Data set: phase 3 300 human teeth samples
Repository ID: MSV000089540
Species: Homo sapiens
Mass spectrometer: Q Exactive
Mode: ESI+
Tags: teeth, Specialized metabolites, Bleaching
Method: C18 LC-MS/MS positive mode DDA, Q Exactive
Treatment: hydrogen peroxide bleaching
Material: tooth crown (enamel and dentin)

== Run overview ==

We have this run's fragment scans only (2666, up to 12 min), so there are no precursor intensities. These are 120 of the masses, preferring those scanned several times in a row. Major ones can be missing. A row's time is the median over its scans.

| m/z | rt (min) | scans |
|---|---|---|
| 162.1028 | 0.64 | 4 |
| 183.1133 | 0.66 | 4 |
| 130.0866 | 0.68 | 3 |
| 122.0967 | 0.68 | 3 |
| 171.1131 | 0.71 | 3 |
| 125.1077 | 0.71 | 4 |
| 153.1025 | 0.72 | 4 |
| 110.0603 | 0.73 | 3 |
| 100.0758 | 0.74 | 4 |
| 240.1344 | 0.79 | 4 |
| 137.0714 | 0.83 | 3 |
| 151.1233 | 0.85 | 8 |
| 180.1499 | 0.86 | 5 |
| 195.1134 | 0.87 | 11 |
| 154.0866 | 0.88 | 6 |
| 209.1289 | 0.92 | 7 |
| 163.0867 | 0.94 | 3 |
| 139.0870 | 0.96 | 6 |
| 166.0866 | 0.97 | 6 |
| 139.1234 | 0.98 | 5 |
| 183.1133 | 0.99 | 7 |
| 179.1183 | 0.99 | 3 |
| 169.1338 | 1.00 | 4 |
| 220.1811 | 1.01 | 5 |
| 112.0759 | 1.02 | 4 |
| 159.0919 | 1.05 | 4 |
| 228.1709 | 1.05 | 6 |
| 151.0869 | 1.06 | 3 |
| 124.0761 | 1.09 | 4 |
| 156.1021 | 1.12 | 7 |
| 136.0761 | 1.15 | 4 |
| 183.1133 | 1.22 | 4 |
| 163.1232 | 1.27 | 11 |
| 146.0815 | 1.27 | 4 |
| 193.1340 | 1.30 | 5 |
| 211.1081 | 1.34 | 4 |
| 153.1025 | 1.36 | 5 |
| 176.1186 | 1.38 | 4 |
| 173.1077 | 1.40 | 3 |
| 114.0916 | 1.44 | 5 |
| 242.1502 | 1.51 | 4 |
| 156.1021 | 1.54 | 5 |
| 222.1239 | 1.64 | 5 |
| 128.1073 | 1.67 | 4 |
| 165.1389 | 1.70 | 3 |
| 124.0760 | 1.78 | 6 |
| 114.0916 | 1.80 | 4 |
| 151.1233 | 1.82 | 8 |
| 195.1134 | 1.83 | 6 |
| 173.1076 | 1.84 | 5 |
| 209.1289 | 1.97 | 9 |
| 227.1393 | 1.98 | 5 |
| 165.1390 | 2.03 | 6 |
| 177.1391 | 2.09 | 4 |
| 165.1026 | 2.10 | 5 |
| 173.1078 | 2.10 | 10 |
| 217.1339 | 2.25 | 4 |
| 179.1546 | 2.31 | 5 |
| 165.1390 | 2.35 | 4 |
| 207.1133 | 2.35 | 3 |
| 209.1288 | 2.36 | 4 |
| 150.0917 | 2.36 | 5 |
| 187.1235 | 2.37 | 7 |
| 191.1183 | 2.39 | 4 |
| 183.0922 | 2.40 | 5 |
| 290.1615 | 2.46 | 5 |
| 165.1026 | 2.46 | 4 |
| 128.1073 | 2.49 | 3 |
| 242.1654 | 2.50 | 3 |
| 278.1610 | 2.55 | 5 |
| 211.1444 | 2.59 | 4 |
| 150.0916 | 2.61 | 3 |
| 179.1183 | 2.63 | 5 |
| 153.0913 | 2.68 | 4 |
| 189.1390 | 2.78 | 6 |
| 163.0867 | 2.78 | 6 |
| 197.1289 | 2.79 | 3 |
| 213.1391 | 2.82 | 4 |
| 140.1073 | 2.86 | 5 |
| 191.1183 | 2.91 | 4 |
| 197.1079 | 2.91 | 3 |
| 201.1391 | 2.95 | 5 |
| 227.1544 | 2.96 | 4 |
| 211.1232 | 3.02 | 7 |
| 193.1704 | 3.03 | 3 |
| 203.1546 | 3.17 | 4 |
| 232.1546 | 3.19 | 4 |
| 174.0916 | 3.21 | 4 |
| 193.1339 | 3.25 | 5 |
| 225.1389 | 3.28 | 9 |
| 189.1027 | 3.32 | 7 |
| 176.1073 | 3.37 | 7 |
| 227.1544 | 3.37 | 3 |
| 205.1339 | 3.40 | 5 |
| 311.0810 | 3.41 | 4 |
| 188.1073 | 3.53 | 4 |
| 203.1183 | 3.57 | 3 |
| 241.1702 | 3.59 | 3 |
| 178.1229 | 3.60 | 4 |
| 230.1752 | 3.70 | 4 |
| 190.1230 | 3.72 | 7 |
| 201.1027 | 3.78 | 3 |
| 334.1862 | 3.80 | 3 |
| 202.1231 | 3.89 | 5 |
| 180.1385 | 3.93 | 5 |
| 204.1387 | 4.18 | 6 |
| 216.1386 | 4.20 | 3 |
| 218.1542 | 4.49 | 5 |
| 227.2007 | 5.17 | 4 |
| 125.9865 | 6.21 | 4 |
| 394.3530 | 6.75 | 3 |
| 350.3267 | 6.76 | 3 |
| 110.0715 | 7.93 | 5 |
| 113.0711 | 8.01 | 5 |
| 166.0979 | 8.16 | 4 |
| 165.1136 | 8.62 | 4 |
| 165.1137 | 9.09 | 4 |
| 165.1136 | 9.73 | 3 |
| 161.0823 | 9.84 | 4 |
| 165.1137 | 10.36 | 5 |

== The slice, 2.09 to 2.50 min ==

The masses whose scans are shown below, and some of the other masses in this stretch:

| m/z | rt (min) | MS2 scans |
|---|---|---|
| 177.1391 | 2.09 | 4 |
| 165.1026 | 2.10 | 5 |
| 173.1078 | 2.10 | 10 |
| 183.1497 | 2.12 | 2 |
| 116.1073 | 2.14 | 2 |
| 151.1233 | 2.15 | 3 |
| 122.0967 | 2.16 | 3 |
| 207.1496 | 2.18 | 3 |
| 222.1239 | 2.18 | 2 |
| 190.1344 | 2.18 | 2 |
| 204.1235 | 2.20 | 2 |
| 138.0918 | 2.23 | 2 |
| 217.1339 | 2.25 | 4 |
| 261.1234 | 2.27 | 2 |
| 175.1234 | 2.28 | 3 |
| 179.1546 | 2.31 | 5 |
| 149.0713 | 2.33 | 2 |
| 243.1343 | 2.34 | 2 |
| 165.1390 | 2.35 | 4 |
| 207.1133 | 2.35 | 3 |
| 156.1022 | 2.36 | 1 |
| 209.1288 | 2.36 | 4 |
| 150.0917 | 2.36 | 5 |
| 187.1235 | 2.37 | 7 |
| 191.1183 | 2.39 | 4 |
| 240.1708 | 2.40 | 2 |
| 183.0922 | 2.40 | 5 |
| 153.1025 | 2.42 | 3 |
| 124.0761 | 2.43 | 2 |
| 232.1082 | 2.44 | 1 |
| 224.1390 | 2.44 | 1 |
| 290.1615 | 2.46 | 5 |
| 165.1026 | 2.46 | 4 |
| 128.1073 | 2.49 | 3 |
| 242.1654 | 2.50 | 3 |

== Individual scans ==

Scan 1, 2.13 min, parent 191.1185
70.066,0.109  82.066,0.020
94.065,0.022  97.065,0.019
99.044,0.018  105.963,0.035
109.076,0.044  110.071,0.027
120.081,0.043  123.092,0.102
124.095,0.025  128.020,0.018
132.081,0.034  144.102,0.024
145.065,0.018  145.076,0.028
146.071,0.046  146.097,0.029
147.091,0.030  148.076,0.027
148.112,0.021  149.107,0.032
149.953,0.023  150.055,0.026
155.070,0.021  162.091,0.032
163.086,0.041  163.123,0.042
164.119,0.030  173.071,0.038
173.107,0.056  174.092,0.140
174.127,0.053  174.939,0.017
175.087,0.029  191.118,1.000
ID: The ion is C11H15N2O+. Estimated probability 0.94.
Peaks:
  m/z 70.066 C4H8N+
  m/z 82.066 C5H8N+
  m/z 94.065 C6H8N+ loss of C5H7NO
  m/z 97.065 C6H9O+ loss of C5H6N2
  m/z 109.076 C6H9N2+ loss of C5H6O
  m/z 120.081 C8H10N+ loss of C3H5NO
  m/z 123.092 C7H11N2+ loss of C4H4O
  m/z 132.081 C9H10N+ loss of C2H5NO
  m/z 145.065 C10H9O+ loss of CH6N2
  m/z 145.076 C9H9N2+ loss of C2H6O
  m/z 146.097 C10H12N+ loss of CH3NO
  m/z 147.091 C9H11N2+ loss of C2H4O
  m/z 148.076 C9H10NO+ loss of C2H5N
  m/z 148.112 C10H14N+ loss of HNCO
  m/z 149.107 C9H13N2+ loss of C2H2O
  m/z 162.091 C10H12NO+ loss of CH3N
  m/z 163.086 C9H11N2O+ loss of C2H4
  m/z 163.123 C10H15N2+ loss of CO
  m/z 173.107 C11H13N2+ loss of H2O
  m/z 174.092 C11H12NO+ loss of NH3
  m/z 175.087 C10H11N2O+ loss of CH4
  m/z 191.118 C11H15N2O+ precursor

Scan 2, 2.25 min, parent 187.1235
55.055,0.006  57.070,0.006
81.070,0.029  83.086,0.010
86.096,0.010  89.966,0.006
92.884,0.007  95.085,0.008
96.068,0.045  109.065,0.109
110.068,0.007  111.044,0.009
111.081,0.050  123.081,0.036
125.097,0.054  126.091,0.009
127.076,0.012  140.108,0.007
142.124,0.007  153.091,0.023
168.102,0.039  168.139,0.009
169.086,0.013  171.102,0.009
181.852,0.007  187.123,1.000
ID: Best ion formula, uncertain: C12H15N2+. Another ion of the same compound would help confirm this.

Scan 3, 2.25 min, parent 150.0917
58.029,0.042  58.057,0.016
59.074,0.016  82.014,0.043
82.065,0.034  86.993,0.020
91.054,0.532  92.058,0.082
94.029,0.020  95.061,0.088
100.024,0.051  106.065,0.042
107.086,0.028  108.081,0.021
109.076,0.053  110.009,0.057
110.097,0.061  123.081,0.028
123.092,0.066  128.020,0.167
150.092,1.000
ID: Likely formula C9H11NO ([M+H]+, ion C9H12NO+). Estimated probability 0.79.
Peaks:
  m/z 58.029 C2H4NO+ loss of C7H8
  m/z 82.065 C5H8N+ loss of C4H4O
  m/z 91.054 C7H7+ loss of C2H5NO
  m/z 106.065 C7H8N+ loss of C2H4O
  m/z 107.086 C8H11+ loss of HNCO
  m/z 123.081 C8H11O+ loss of HCN
  m/z 150.092 C9H12NO+ precursor
Candidates for C9H11NO [M+H]+, with the chance of each:
  0.14 N-Methyl-2-phenylacetamide, CNC(=O)Cc1ccccc1
  0.07 N-benzylacetamide, CC(=O)NCc1ccccc1
  0.79 not listed

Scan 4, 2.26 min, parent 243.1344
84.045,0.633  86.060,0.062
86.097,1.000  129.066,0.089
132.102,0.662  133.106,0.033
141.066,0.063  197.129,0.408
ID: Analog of Pyroglutamylvaline (CC(C)C(NC(=O)C1CCC(=O)N1)C(=O)O); mass difference +14.0157, +CH2. That gives C11H18N2O4 ([M+H]+). Probably one more CH2 (methylated form or homolog); the site is not known. The scaffold is a hypothesis.
Peaks:
  m/z 84.045 C4H6NO+
  m/z 86.097 C5H12N+
  m/z 129.066 C5H9N2O2+
  m/z 132.102 C6H14NO2+
  m/z 197.129 C10H17N2O2+ loss of CH2O2

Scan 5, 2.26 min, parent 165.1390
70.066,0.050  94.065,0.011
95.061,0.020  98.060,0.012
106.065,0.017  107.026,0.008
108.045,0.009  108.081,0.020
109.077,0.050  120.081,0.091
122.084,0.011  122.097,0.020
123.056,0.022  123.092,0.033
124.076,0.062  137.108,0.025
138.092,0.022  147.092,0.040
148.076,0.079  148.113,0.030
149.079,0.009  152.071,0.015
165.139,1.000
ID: Best ion formula, uncertain: C10H17N2+. Estimated probability 0.88.
Peaks:
  m/z 70.066 C4H8N+ loss of C6H9N
  m/z 94.065 C6H8N+ loss of C4H9N
  m/z 95.061 C5H7N2+ loss of C5H10
  m/z 106.065 C7H8N+ loss of C3H9N
  m/z 108.081 C7H10N+ loss of C3H7N
  m/z 109.077 C6H9N2+ loss of C4H8
  m/z 120.081 C8H10N+ loss of C2H7N
  m/z 122.097 C8H12N+ loss of C2H5N
  m/z 123.092 C7H11N2+ loss of C3H6
  m/z 137.108 C8H13N2+ loss of C2H4
  m/z 148.113 C10H14N+ loss of NH3
  m/z 165.139 C10H17N2+ precursor

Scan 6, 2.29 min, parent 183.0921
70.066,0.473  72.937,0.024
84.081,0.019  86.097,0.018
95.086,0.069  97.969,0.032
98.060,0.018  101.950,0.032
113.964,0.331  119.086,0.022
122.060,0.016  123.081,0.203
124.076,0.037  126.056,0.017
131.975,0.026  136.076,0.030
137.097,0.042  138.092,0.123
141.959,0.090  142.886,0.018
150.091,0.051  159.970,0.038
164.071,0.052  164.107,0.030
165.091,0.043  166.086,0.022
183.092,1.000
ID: By mass alone: 95.086 C7H11+.

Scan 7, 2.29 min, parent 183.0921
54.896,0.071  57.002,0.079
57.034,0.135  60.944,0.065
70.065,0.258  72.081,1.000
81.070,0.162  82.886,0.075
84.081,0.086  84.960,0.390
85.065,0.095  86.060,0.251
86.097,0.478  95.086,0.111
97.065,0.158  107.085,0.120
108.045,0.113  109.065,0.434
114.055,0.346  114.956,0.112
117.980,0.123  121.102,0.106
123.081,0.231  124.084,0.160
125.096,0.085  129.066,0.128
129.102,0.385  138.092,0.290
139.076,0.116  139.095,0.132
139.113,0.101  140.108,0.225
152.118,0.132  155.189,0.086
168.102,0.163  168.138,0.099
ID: Best ion formula, uncertain: C12H11N2+. This spectrum alone may not be enough to confirm it. Some main peaks are unassigned, so the spectrum may be mixed.

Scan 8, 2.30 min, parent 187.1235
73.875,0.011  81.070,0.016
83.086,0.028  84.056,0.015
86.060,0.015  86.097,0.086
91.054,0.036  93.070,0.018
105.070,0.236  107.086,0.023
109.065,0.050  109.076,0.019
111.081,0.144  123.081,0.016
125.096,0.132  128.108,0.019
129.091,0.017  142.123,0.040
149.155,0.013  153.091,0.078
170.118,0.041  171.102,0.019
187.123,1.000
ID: Best ion formula, uncertain: C12H15N2+.

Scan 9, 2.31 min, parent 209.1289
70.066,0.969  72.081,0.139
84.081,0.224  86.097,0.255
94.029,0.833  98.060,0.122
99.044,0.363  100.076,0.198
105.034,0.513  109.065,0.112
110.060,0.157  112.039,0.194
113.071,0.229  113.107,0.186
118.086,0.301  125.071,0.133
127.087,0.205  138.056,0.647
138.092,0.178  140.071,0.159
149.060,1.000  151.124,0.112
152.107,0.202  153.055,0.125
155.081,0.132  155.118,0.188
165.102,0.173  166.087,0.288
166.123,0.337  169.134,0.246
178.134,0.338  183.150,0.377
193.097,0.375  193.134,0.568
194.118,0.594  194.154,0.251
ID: The ion is C11H17N2O2+. A better scan would help confirm this. Estimated probability 0.98.
Peaks:
  m/z 70.066 C4H8N+
  m/z 72.081 C4H10N+
  m/z 84.081 C5H10N+
  m/z 86.097 C5H12N+
  m/z 94.029 C5H4NO+
  m/z 98.060 C5H8NO+
  m/z 99.044 C5H7O2+
  m/z 100.076 C5H10NO+
  m/z 105.034 C7H5O+
  m/z 109.065 C7H9O+
  m/z 110.060 C6H8NO+ loss of C5H9NO
  m/z 112.039 C5H6NO2+ loss of C6H11N
  m/z 113.071 C5H9N2O+ loss of C6H8O
  m/z 113.107 C6H13N2+ loss of C5H4O2
  m/z 118.086 C5H12NO2+ loss of C6H5N
  m/z 125.071 C6H9N2O+ loss of C5H8O
  m/z 127.087 C6H11N2O+ loss of C5H6O
  m/z 138.056 C7H8NO2+ loss of C4H9N
  m/z 138.092 C8H12NO+ loss of C3H5NO
  m/z 140.071 C7H10NO2+ loss of C4H7N
  m/z 149.060 C9H9O2+ loss of C2H8N2
  m/z 151.124 C9H15N2+ loss of C2H2O2
  m/z 152.107 C9H14NO+ loss of C2H3NO
  m/z 155.081 C7H11N2O2+ loss of C4H6
  m/z 155.118 C8H15N2O+ loss of C3H2O
  m/z 165.102 C9H13N2O+ loss of C2H4O
  m/z 166.087 C9H12NO2+ loss of C2H5N
  m/z 166.123 C10H16NO+ loss of HNCO
  m/z 193.097 C10H13N2O2+ loss of CH4

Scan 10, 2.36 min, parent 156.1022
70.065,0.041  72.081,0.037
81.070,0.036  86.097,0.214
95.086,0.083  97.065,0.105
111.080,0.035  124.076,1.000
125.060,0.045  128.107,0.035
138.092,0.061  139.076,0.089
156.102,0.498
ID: Likely formula C8H13NO2 ([M+H]+, ion C8H14NO2+). Estimated probability 0.87.
Peaks:
  m/z 70.065 C4H8N+ loss of C4H6O2
  m/z 86.097 C5H12N+ loss of C3H2O2
  m/z 95.086 C7H11+ loss of CH3NO2
  m/z 97.065 C6H9O+ loss of C2H5NO
  m/z 124.076 C7H10NO+ loss of CH4O
  m/z 125.060 C7H9O2+ loss of CH5N
  m/z 138.092 C8H12NO+ loss of H2O
  m/z 139.076 C8H11O2+ loss of NH3
  m/z 156.102 C8H14NO2+ precursor

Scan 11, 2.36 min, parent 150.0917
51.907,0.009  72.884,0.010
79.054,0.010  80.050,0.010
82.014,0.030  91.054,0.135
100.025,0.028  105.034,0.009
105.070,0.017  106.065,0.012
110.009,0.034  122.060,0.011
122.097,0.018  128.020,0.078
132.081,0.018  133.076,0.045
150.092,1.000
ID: Likely formula C9H11NO ([M+H]+, ion C9H12NO+).

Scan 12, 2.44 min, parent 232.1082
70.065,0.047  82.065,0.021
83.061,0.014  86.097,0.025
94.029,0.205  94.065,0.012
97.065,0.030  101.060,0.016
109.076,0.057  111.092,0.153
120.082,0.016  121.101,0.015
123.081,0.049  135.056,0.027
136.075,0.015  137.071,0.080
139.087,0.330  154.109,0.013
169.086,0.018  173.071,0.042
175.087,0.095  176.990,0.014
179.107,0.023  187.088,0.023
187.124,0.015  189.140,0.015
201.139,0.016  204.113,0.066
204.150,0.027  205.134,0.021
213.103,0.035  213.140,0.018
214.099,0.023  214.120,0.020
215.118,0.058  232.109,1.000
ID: Likely formula C12H13N3O2 ([M+H]+, ion C12H14N3O2+). Estimated probability 0.95.
Peaks:
  m/z 70.065 C4H8N+
  m/z 82.065 C5H8N+
  m/z 83.061 C4H7N2+
  m/z 94.029 C5H4NO+
  m/z 97.065 C6H9O+
  m/z 101.060 C5H9O2+
  m/z 109.076 C6H9N2+
  m/z 111.092 C6H11N2+
  m/z 120.082 C8H10N+
  m/z 121.101 C9H13+
  m/z 123.081 C8H11O+
  m/z 135.056 C7H7N2O+ loss of C5H7NO
  m/z 136.075 C8H10NO+ loss of C4H4N2O
  m/z 137.071 C7H9N2O+ loss of C5H5NO
  m/z 139.087 C7H11N2O+ loss of C5H3NO
  m/z 173.071 C10H9N2O+ loss of C2H5NO
  m/z 175.087 C10H11N2O+ loss of C2H3NO
  m/z 187.088 C11H11N2O+ loss of CH3NO
  m/z 204.113 C11H14N3O+ loss of CO
  m/z 232.109 C12H14N3O2+ precursor

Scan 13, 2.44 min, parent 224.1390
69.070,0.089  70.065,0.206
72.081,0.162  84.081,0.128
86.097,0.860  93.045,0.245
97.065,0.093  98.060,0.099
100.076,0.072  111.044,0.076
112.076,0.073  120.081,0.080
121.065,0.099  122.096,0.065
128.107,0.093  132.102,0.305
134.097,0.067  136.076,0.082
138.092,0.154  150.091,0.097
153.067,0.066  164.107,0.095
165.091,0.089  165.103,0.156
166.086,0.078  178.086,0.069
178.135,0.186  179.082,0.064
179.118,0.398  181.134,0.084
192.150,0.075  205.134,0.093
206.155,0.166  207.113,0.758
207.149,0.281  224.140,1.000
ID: Likely formula C11H17N3O2 ([M+H]+, ion C11H18N3O2+). Estimated probability 0.80.
Peaks:
  m/z 69.070 C5H9+
  m/z 70.065 C4H8N+
  m/z 72.081 C4H10N+
  m/z 84.081 C5H10N+
  m/z 86.097 C5H12N+
  m/z 93.045 C5H5N2+
  m/z 97.065 C6H9O+
  m/z 98.060 C5H8NO+
  m/z 100.076 C5H10NO+
  m/z 111.044 C6H7O2+
  m/z 112.076 C6H10NO+
  m/z 120.081 C8H10N+
  m/z 121.065 C8H9O+
  m/z 122.096 C8H12N+
  m/z 128.107 C7H14NO+ loss of C4H4N2O
  m/z 132.102 C6H14NO2+ loss of C5H4N2
  m/z 134.097 C9H12N+ loss of C2H6N2O2
  m/z 136.076 C8H10NO+ loss of C3H8N2O
  m/z 138.092 C8H12NO+ loss of C3H6N2O
  m/z 150.091 C9H12NO+ loss of C2H6N2O
  m/z 153.067 C7H9N2O2+ loss of C4H9N
  m/z 164.107 C10H14NO+ loss of CH4N2O
  m/z 165.091 C10H13O2+ loss of CH5N3
  m/z 165.103 C9H13N2O+ loss of C2H5NO
  m/z 166.086 C9H12NO2+ loss of C2H6N2
  m/z 178.086 C10H12NO2+ loss of CH6N2
  m/z 178.135 C10H16N3+ loss of CH2O2
  m/z 179.082 C9H11N2O2+ loss of C2H7N
  m/z 179.118 C10H15N2O+ loss of CH3NO
  m/z 181.134 C10H17N2O+ loss of HNCO
  m/z 207.113 C11H15N2O2+ loss of NH3
  m/z 224.140 C11H18N3O2+ precursor

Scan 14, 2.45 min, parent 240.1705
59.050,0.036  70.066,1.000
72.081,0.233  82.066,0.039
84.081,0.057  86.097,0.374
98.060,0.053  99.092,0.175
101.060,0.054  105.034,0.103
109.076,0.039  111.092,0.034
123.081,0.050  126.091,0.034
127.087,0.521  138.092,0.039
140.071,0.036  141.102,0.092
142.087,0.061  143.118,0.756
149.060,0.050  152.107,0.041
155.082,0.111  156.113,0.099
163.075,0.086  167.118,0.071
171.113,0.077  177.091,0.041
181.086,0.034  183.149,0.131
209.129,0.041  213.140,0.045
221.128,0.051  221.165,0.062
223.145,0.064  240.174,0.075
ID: The ion is C12H22N3O2+. Estimated probability 0.98. Likely class: Carboxylic acids and derivatives.
Peaks:
  m/z 70.066 C4H8N+
  m/z 72.081 C4H10N+
  m/z 84.081 C5H10N+
  m/z 86.097 C5H12N+
  m/z 98.060 C5H8NO+
  m/z 99.092 C5H11N2+
  m/z 101.060 C5H9O2+
  m/z 105.034 C7H5O+
  m/z 123.081 C8H11O+
  m/z 127.087 C6H11N2O+
  m/z 141.102 C7H13N2O+ loss of C5H9NO
  m/z 142.087 C7H12NO2+ loss of C5H10N2
  m/z 143.118 C7H15N2O+ loss of C5H7NO
  m/z 152.107 C9H14NO+ loss of C3H8N2O
  m/z 155.082 C7H11N2O2+ loss of C5H11N
  m/z 156.113 C7H14N3O+ loss of C5H8O
  m/z 167.118 C9H15N2O+ loss of C3H7NO
  m/z 171.113 C8H15N2O2+ loss of C4H7N
  m/z 183.149 C10H19N2O+ loss of C2H3NO
  m/z 209.129 C11H17N2O2+ loss of CH5N
  m/z 223.145 C12H19N2O2+ loss of NH3

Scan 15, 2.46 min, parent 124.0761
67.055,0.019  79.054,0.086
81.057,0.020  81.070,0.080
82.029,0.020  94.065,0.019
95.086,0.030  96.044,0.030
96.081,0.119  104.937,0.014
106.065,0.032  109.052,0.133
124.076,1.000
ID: The ion is C7H10NO+. Estimated probability 0.99.
Peaks:
  m/z 67.055 C5H7+ loss of C2H3NO
  m/z 79.054 C6H7+ loss of CH3NO
  m/z 81.070 C6H9+ loss of HNCO
  m/z 82.029 C4H4NO+ loss of C3H6
  m/z 94.065 C6H8N+ loss of CH2O
  m/z 96.044 C5H6NO+ loss of C2H4
  m/z 96.081 C6H10N+ loss of CO
  m/z 106.065 C7H8N+ loss of H2O
  m/z 109.052 C6H7NO+•
  m/z 124.076 C7H10NO+ precursor

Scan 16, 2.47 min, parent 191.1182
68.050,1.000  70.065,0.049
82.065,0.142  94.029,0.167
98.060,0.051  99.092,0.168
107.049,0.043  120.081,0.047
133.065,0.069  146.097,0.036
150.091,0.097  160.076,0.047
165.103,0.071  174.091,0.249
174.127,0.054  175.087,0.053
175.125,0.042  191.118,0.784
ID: The ion is C11H15N2O+. Estimated probability 0.97.
Peaks:
  m/z 68.050 C4H6N+
  m/z 70.065 C4H8N+
  m/z 82.065 C5H8N+
  m/z 94.029 C5H4NO+ loss of C6H11N
  m/z 98.060 C5H8NO+ loss of C6H7N
  m/z 99.092 C5H11N2+ loss of C6H4O
  m/z 107.049 C7H7O+ loss of C4H8N2
  m/z 120.081 C8H10N+ loss of C3H5NO
  m/z 133.065 C9H9O+ loss of C2H6N2
  m/z 150.091 C9H12NO+ loss of C2H3N
  m/z 160.076 C10H10NO+ loss of CH5N
  m/z 165.103 C9H13N2O+ loss of C2H2
  m/z 174.091 C11H12NO+ loss of NH3
  m/z 175.087 C10H11N2O+ loss of CH4
  m/z 191.118 C11H15N2O+ precursor

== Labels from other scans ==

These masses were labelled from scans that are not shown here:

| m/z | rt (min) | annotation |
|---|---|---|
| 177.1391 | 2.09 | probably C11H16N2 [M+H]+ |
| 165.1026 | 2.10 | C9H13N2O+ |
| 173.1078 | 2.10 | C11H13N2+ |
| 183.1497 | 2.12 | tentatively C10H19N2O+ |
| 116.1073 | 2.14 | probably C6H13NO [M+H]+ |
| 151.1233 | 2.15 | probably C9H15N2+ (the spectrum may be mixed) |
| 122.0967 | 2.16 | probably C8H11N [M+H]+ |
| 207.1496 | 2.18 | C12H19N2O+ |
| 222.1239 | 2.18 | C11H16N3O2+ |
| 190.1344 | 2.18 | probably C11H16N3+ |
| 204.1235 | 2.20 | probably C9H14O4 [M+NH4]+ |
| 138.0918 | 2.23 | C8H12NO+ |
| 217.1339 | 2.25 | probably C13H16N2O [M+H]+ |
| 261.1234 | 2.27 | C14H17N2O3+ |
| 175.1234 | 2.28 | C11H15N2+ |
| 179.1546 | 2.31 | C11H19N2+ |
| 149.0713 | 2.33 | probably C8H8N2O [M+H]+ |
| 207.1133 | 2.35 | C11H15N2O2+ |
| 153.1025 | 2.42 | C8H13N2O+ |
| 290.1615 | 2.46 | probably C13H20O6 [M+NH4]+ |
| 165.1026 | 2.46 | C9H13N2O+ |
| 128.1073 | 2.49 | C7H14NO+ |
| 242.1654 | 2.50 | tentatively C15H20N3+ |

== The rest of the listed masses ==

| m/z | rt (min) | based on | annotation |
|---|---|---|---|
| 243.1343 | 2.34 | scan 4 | probably C11H18N2O4 [M+H]+ |
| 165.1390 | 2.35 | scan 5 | tentatively C10H17N2+ |
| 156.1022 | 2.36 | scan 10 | probably C8H13NO2 [M+H]+ |
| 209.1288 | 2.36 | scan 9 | probably C11H17N2O2+ |
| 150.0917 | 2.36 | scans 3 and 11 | probably C9H11NO [M+H]+ |
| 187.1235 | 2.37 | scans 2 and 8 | tentatively C12H15N2+ |
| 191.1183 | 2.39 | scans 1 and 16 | C11H15N2O+ |
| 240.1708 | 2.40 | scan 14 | C12H22N3O2+ |
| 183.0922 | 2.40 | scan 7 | tentatively C12H11N2+ (the spectrum may be mixed) |
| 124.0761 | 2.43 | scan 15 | C7H10NO+ |
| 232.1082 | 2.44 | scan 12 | probably C12H13N3O2 [M+H]+ |
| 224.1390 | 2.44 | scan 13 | probably C11H17N3O2 [M+H]+ |